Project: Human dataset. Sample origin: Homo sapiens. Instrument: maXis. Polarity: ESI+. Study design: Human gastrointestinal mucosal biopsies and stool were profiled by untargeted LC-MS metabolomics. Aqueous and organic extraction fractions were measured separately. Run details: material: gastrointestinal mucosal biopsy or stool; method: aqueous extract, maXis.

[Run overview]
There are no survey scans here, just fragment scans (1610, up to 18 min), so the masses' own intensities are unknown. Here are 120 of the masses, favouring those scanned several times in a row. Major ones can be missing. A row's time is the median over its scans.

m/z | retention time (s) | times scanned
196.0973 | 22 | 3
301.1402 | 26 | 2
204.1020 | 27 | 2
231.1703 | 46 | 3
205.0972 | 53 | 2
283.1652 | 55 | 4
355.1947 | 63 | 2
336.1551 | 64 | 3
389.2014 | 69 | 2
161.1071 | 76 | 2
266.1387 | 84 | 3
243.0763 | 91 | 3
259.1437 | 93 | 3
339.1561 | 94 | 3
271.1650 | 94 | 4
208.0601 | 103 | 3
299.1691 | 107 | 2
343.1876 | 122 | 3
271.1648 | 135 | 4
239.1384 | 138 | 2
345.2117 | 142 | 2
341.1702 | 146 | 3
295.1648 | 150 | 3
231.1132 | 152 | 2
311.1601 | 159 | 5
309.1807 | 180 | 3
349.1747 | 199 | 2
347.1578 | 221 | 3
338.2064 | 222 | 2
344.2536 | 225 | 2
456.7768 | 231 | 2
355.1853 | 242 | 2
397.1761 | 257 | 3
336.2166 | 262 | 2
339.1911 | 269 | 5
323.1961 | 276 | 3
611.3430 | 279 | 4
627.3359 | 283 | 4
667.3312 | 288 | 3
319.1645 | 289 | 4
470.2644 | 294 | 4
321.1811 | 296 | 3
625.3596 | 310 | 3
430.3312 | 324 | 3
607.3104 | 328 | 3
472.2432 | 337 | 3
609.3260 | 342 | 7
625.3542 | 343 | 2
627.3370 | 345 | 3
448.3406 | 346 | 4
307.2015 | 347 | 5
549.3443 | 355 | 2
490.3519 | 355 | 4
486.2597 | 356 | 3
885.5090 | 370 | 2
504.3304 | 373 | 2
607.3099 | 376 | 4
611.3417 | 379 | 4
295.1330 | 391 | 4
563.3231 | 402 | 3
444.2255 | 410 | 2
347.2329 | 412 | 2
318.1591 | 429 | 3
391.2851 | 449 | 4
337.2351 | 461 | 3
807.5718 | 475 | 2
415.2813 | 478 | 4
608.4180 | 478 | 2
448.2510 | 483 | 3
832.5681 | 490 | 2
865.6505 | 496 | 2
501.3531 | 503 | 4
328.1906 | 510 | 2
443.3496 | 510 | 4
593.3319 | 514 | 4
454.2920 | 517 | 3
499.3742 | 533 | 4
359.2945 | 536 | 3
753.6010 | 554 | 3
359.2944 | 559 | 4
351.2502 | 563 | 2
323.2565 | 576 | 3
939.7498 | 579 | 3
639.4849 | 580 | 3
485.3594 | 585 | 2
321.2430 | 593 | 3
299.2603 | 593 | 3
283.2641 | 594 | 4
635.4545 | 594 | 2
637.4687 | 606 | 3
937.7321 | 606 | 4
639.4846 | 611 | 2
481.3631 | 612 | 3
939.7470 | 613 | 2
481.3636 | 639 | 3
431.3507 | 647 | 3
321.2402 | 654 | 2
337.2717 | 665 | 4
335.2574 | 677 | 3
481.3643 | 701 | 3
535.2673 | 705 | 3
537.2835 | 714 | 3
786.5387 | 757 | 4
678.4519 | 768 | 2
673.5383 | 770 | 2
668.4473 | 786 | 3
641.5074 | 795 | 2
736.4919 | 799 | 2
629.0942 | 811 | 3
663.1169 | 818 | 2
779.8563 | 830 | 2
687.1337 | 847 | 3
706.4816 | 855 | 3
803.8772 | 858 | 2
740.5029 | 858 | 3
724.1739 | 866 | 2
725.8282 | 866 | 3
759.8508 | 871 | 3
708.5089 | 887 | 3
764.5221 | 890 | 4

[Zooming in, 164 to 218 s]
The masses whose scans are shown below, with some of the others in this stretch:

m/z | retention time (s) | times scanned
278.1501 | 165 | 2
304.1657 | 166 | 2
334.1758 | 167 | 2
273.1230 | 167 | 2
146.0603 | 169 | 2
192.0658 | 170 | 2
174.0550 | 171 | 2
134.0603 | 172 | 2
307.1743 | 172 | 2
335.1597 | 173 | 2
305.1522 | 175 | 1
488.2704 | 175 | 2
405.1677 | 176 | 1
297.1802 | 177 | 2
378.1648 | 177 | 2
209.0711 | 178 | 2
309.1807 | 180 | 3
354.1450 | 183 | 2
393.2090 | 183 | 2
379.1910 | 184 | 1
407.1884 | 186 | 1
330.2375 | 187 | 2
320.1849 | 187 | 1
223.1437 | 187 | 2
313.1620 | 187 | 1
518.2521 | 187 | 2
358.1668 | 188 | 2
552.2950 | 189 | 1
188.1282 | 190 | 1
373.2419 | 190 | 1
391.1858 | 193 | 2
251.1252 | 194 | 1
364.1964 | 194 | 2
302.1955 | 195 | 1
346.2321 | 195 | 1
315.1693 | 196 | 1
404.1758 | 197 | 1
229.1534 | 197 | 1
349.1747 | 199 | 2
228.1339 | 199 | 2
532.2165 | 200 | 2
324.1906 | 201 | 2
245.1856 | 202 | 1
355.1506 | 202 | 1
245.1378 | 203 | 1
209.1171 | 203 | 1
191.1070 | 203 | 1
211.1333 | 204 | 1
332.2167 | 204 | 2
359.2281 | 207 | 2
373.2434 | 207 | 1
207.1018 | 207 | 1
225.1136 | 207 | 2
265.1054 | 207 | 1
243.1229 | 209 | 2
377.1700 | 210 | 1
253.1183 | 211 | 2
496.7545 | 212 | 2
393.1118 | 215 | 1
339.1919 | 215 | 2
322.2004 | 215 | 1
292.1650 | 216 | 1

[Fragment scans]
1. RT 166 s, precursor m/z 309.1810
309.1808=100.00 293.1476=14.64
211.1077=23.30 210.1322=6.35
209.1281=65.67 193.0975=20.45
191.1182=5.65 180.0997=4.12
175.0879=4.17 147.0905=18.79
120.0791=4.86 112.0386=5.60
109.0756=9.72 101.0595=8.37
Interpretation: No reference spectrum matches. Candidate ion formulas, none certain: C16H25N2O4+ 0.90. The first would be C16H24N2O4 as [M+H]+. Under C16H25N2O4+: assigned ions: 293.1476 C15H21N2O4+, 211.1077 C10H15N2O3+, 209.1281 C11H17N2O2+, 193.0975 C10H13N2O2+, 191.1182 C11H15N2O+, 112.0386 C5H6NO2+, 109.0756 C6H9N2+, 101.0595 C5H9O2+.

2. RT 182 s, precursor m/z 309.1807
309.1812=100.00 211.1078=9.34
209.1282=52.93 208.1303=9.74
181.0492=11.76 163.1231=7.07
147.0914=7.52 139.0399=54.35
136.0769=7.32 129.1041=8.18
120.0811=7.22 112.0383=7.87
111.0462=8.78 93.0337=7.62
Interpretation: Best ion formula, uncertain: C16H25N2O4+. Confidence 0.56.
Peak formulas, by exact mass: 309.1812: precursor; 211.1078: C10H15N2O3+ (C6H10O lost); 209.1282: C11H17N2O2+ (C5H8O2 lost); 181.0492: C9H9O4+ (C7H16N2 lost); 163.1231: C10H15N2+ (C6H10O4 lost); 147.0914: C9H11N2+ (C7H14O4 lost); 139.0399: C7H7O3+ (C9H18N2O lost); 120.0811: C8H10N+ (C8H15NO4 lost); 112.0383: C5H6NO2+ (C11H19NO2 lost); 93.0337: C6H5O+

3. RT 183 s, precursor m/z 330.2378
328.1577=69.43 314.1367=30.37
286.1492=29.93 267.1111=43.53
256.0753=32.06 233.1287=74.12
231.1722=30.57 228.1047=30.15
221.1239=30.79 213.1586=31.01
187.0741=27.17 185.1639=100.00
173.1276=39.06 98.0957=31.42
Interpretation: Best ion formula, uncertain: C16H32N3O4+. A better scan would help confirm this. Some main peaks are unassigned, so the spectrum may be mixed.

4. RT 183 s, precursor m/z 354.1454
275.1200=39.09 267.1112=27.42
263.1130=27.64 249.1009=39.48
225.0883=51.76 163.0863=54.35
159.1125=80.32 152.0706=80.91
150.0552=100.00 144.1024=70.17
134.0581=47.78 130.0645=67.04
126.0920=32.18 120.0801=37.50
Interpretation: Likely metal adduct ion. Confidence 0.52.

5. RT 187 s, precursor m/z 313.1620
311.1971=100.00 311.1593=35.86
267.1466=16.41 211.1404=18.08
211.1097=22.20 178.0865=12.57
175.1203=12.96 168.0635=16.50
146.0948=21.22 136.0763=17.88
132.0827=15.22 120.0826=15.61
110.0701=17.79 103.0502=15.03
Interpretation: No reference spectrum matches. No confident formula. By mass alone: 103.0502 C3H7N2O2+.

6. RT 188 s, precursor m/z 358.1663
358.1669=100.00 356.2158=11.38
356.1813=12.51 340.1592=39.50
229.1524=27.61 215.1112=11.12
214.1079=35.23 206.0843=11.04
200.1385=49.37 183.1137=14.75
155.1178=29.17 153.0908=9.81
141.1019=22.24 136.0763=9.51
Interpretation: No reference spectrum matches. No confident formula. By mass alone: 136.0763 C8H10NO+.

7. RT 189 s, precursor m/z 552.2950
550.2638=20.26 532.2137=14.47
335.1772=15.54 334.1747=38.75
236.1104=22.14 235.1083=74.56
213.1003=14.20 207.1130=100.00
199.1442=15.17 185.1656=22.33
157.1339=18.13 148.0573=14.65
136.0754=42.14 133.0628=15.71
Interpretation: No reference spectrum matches. No confident formula. By mass alone: 157.1339 C8H17N2O+.

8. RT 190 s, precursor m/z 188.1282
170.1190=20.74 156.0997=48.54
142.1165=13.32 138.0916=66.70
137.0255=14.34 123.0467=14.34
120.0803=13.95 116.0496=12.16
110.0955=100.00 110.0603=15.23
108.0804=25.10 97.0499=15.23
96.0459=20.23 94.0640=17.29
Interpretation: C9H18NO3+; most likely C9H17NO3 as [M+H]+. No structure assigned. Confidence 0.91.
Peak formulas, by exact mass: 138.0916: C8H12NO+; 120.0803: C8H10N+; 110.0955: C7H12N+ (C2H6O3 lost); 110.0603: C6H8NO+; 108.0804: C7H10N+

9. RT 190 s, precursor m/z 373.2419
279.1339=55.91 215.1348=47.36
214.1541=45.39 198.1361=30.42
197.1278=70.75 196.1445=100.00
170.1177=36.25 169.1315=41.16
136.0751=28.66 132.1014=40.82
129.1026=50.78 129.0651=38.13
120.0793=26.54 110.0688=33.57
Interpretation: C17H33N4O5+; most likely C17H32N4O5 as [M+H]+. No structure assigned. A better scan would help confirm this. Confidence 0.73.
Peak formulas, by exact mass: 214.1541: C10H20N3O2+ (C7H13NO3 lost); 197.1278: C10H17N2O2+ (C7H16N2O3 lost); 196.1445: C10H18N3O+ (C7H15NO4 lost); 170.1177: C9H16NO2+; 136.0751: C8H10NO+; 132.1014: C6H14NO2+; 129.1026: C6H13N2O+; 129.0651: C5H9N2O2+

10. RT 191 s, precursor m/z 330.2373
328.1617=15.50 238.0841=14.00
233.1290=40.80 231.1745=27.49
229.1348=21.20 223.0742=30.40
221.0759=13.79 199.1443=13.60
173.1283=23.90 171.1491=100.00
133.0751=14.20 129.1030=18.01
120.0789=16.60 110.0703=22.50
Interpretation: Best ion formula, uncertain: C16H32N3O4+. A better scan would help confirm this.

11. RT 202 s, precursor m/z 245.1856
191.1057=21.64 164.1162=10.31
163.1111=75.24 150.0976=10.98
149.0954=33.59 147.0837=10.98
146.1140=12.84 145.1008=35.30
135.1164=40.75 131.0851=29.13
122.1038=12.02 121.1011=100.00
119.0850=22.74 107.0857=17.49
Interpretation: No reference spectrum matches. Candidate ion formulas, none certain: C12H25N2O3+ 0.60. The first would be C12H24N2O3 as [M+H]+. Under C12H25N2O3+: fragments: 163.1111 C11H15O+, 149.0954 C10H13O+, 145.1008 C11H13+, 135.1164 C10H15+, 131.0851 C10H11+, 121.1011 C9H13+, 119.0850 C9H11+, 107.0857 C8H11+.

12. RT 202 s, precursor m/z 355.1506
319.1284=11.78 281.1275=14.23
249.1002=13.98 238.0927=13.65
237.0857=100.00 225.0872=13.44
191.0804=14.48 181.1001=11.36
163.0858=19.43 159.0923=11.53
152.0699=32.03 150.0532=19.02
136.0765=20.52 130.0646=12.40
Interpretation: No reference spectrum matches. Candidate ion formulas, none certain: C16H23N2O7+ 0.30. Precursor loses 2 H2O to 319.1284, C8H13NO5 to 152.0699. By mass alone: 136.0765 C8H10NO+, 130.0646 C9H8N+.

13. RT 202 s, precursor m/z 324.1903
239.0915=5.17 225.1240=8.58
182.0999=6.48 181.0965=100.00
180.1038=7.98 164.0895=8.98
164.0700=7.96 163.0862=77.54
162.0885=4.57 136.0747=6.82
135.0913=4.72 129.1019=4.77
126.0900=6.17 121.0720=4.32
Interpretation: Best ion formula, uncertain: C16H26N3O4+. A better scan would help confirm this. Confidence 0.70.
Peak formulas, by exact mass: 225.1240: C11H17N2O3+ (C5H9NO lost); 181.0965: C9H13N2O2+ (C7H13NO2 lost); 164.0700: C9H10NO2+ (C7H16N2O2 lost); 163.0862: C9H11N2O+ (C7H15NO3 lost); 136.0747: C8H10NO+ (C8H16N2O3 lost); 135.0913: C8H11N2+ (C8H15NO4 lost); 129.1019: C6H13N2O+ (C10H13NO3 lost)

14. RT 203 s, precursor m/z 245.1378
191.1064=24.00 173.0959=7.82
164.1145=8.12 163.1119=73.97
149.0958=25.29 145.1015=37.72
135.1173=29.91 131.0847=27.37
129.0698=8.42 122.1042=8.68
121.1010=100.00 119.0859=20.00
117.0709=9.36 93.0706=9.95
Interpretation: C12H21O5+; most likely C12H20O5 as [M+H]+. No structure assigned. Confidence 0.87.
Peak formulas, by exact mass: 191.1064: C12H15O2+ (3 H2O lost); 173.0959: C12H13O+; 163.1119: C11H15O+; 149.0958: C10H13O+; 145.1015: C11H13+; 135.1173: C10H15+ (C2H6O5 lost); 131.0847: C10H11+; 129.0698: C10H9+; 121.1010: C9H13+ (C3H8O5 lost); 119.0859: C9H11+; 93.0706: C7H9+ (C5H12O5 lost)

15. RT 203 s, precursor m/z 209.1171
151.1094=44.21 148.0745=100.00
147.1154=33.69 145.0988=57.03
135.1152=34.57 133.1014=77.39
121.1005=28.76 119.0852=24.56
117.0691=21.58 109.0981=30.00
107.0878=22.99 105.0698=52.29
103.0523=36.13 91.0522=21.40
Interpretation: Composition C12H17O3+; not identified further. Some main peaks are unassigned, so the spectrum may be mixed.

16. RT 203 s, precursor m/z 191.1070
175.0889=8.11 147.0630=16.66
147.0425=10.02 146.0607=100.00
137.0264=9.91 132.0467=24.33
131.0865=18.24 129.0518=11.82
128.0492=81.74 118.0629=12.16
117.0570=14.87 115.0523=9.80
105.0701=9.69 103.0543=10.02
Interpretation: Best ion formula, uncertain: C12H15O2+. A better scan would help confirm this. Some main peaks are unassigned, so the spectrum may be mixed.

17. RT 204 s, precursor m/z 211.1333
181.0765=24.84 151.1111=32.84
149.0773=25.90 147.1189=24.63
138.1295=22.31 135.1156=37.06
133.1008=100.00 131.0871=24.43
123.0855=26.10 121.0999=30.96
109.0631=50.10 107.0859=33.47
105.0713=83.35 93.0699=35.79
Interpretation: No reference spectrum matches. No confident formula. Precursor loses C2H4O2 to 151.1111. By mass alone: 133.1008 C10H13+, 107.0859 C8H11+, 93.0699 C7H9+.

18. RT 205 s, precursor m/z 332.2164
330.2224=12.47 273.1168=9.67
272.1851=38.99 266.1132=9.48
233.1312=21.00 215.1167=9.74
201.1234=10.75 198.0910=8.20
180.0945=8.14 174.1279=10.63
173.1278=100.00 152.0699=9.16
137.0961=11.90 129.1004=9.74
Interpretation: C15H30N3O5+; most likely C15H29N3O5 as [M+H]+. No structure assigned. A better scan would help confirm this. Confidence 0.81.
Peak formulas, by exact mass: 272.1851: C14H26NO4+ (CH4N2O lost); 215.1167: C13H15N2O+; 201.1234: C9H17N2O3+ (C6H13NO2 lost); 174.1279: C12H16N+; 173.1278: C8H17N2O2+ (C7H13NO3 lost); 152.0699: C8H10NO2+; 137.0961: C9H13O+ (C6H17N3O4 lost)

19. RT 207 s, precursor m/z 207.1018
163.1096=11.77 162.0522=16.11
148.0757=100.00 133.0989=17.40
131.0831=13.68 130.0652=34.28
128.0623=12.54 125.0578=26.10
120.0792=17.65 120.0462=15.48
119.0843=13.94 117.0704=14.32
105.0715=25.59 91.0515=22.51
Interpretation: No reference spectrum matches. No confident formula. By mass alone: 130.0652 C9H8N+, 117.0704 C9H9+.

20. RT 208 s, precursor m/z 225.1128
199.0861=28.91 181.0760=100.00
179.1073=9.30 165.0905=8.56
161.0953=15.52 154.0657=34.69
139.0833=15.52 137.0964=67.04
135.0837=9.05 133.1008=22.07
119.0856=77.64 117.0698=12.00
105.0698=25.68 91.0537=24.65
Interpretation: Best ion formula, uncertain: C12H17O4+. Another ion of the same compound would help confirm this. Confidence 0.62.
Peak formulas, by exact mass: 179.1073: C11H15O2+ (CH2O2 lost); 165.0905: C10H13O2+ (C2H4O2 lost); 161.0953: C11H13O+ (CH2O2 + H2O lost); 137.0964: C9H13O+ (C3H4O3 lost); 133.1008: C10H13+ (C2H4O4 lost); 119.0856: C9H11+ (C3H6O4 lost); 117.0698: C9H9+ (C3H8O4 lost); 105.0698: C8H9+ (C4H8O4 lost); 91.0537: C7H7+ (C5H10O4 lost)

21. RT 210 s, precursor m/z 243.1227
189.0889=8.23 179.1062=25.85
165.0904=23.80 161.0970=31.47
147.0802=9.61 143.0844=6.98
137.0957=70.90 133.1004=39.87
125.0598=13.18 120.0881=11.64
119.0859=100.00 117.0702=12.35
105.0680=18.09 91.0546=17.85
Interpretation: C12H19O5+; most likely C12H18O5 as [M+H]+. No structure assigned. Confidence 0.96.
Peak formulas, by exact mass: 179.1062: C11H15O2+ (CH2O2 + H2O lost); 165.0904: C10H13O2+ (C2H6O3 lost); 161.0970: C11H13O+; 147.0802: C10H11O+; 137.0957: C9H13O+ (C3H6O4 lost); 133.1004: C10H13+ (C2H6O5 lost); 125.0598: C7H9O2+ (C5H10O3 lost); 119.0859: C9H11+ (C3H8O5 lost); 117.0702: C9H9+; 91.0546: C7H7+ (C5H12O5 lost)

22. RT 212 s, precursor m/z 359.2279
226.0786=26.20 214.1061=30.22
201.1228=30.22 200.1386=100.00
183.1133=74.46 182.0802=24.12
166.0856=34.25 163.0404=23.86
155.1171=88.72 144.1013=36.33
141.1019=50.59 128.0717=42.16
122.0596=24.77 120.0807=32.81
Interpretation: Best ion formula, uncertain: C16H31N4O5+. A better scan would help confirm this. Confidence 0.67.
Peak formulas, by exact mass: 201.1228: C9H17N2O3+ (C7H14N2O2 lost); 200.1386: C9H18N3O2+ (C7H13NO3 lost); 183.1133: C9H15N2O2+ (C7H16N2O3 lost); 182.0802: C9H12NO3+ (C7H19N3O2 lost); 166.0856: C9H12NO2+ (C7H19N3O3 lost); 155.1171: C8H15N2O+; 144.1013: C7H14NO2+; 141.1019: C7H13N2O+; 122.0596: C7H8NO+; 120.0807: C8H10N+

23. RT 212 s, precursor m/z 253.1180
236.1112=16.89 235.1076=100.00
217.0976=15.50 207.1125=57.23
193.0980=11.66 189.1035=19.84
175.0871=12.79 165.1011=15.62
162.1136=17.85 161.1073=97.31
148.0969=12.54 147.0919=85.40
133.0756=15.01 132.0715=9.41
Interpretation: C12H17N2O4+; most likely C12H16N2O4 as [M+H]+. No structure assigned. Confidence 0.98. Likely class: Diazines.
Chance of each structure for C12H16N2O4 [M+H]+: 3-ethyl-2,5-pyrazinedipropanoic acid, CCc1nc(CCC(=O)O)cnc1CCC(=O)O (0.43); Cc1nc(CCC(=O)O)c(C)nc1CCC(=O)O (0.11); O=C(O)CCCc1cnc(CCCC(=O)O)cn1 (in silico) (0.03); none of these (0.43)
Peak formulas, by exact mass: 235.1076: C12H15N2O3+ (H2O lost); 217.0976: C12H13N2O2+ (2 H2O lost); 207.1125: C11H15N2O2+ (CH2O2 lost); 193.0980: C10H13N2O2+ (C2H4O2 lost); 175.0871: C10H11N2O+ (C2H6O3 lost); 161.1073: C10H13N2+ (C2H4O4 lost); 147.0919: C9H11N2+ (C3H6O4 lost); 133.0756: C8H9N2+ (C4H8O4 lost)

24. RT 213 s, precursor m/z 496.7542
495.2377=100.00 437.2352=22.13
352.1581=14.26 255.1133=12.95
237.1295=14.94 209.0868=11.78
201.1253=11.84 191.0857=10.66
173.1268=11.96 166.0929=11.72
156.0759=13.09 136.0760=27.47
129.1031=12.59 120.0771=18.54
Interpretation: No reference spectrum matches. No confident formula. By mass alone: 156.0759 C6H10N3O2+, 136.0760 C8H10NO+, 129.1031 C6H13N2O+.

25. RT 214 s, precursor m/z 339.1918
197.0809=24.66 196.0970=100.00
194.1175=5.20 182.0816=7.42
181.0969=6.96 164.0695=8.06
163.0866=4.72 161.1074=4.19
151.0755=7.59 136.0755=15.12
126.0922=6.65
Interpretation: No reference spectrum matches. Candidate ion formulas, none certain: C17H27N2O5+ 0.38. By mass alone: 126.0922 C7H12NO+.

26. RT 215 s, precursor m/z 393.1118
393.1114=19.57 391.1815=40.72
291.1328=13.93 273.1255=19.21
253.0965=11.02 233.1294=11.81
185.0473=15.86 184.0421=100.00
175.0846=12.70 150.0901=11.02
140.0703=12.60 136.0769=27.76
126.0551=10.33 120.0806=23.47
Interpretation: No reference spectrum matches. No confident formula. By mass alone: 126.0551 C6H8NO2+, 120.0806 C8H10N+.

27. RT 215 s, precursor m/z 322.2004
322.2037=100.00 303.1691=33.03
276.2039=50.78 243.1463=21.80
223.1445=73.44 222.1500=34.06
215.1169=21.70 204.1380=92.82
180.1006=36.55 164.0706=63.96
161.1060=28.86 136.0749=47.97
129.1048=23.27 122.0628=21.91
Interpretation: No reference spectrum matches. No confident formula.

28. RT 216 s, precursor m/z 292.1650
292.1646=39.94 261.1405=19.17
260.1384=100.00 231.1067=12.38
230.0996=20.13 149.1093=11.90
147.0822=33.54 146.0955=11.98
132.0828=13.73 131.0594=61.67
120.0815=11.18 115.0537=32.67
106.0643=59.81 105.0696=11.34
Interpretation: Best ion formula, uncertain: C15H22N3O3+. Confidence 0.59.
Peak formulas, by exact mass: 292.1646: precursor; 260.1384: C14H18N3O2+ (CH4O lost); 146.0955: C10H12N+ (C5H10N2O3 lost); 131.0594: C8H7N2+ (C7H15NO3 lost); 120.0815: C8H10N+ (C7H12N2O3 lost); 115.0537: C9H7+ (C6H15N3O3 lost); 106.0643: C7H8N+ (C8H14N2O3 lost); 105.0696: C8H9+ (C7H13N3O3 lost)

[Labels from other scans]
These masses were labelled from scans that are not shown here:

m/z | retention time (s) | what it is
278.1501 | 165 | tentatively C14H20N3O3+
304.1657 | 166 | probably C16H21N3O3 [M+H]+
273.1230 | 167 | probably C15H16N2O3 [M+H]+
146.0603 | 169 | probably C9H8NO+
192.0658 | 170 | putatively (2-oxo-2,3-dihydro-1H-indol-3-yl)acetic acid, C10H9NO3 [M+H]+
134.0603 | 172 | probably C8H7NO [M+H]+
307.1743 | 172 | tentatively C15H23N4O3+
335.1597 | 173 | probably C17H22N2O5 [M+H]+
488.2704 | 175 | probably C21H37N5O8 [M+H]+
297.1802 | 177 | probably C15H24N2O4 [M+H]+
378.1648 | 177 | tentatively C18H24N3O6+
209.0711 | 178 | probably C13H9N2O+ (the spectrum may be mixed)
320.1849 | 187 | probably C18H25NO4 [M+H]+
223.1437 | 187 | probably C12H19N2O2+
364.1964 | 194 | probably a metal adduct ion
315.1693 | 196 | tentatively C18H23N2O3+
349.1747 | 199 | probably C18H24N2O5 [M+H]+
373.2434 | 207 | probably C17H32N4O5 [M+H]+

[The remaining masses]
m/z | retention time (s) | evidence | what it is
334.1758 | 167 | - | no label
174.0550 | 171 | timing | probably [M+H-H2O]+ of the molecule that gives 192.0658 (putatively (2-oxo-2,3-dihydro-1H-indol-3-yl)acetic acid)
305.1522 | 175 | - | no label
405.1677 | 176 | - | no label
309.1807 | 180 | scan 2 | tentatively C16H25N2O4+
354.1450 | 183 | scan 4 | probably a metal adduct ion
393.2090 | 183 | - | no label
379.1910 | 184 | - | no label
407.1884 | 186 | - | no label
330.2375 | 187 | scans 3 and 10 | tentatively C16H32N3O4+ (the spectrum may be mixed)
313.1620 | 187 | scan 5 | no label
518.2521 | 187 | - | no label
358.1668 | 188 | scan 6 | no label
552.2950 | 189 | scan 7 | no label
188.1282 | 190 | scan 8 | probably C9H17NO3 [M+H]+
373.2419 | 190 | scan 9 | probably C17H32N4O5 [M+H]+
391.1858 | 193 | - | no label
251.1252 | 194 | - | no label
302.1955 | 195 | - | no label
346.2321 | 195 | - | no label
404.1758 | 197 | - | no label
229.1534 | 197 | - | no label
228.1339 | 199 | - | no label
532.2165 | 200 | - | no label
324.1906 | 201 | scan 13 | tentatively C16H26N3O4+
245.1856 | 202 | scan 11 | no label
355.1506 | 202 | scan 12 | no label
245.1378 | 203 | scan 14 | probably C12H20O5 [M+H]+
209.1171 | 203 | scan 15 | probably C12H17O3+ (the spectrum may be mixed)
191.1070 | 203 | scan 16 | tentatively C12H15O2+ (the spectrum may be mixed)
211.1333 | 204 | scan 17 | no label
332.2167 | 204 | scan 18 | probably C15H29N3O5 [M+H]+
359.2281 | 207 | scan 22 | tentatively C16H31N4O5+
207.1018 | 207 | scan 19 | no label
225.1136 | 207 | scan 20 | tentatively C12H17O4+
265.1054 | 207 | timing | probably [M+Na]+ of the molecule that gives 243.1229 (C12H18O5)
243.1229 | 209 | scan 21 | probably C12H18O5 [M+H]+
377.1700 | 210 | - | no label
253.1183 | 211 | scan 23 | probably C12H16N2O4 [M+H]+
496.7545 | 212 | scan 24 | no label
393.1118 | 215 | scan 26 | no label
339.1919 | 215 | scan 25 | no label
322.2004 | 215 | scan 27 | no label
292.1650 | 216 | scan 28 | tentatively C15H22N3O3+

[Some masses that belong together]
- At 170 s, 2 masses probably come from one molecule, putatively (2-oxo-2,3-dihydro-1H-indol-3-yl)acetic acid (C10H9NO3): 192.0658 [M+H]+ and 174.0550 [M+H-H2O]+.
- At 209 s, 2 masses probably come from one molecule, C12H18O5: 243.1229 [M+H]+ and 265.1054 [M+Na]+.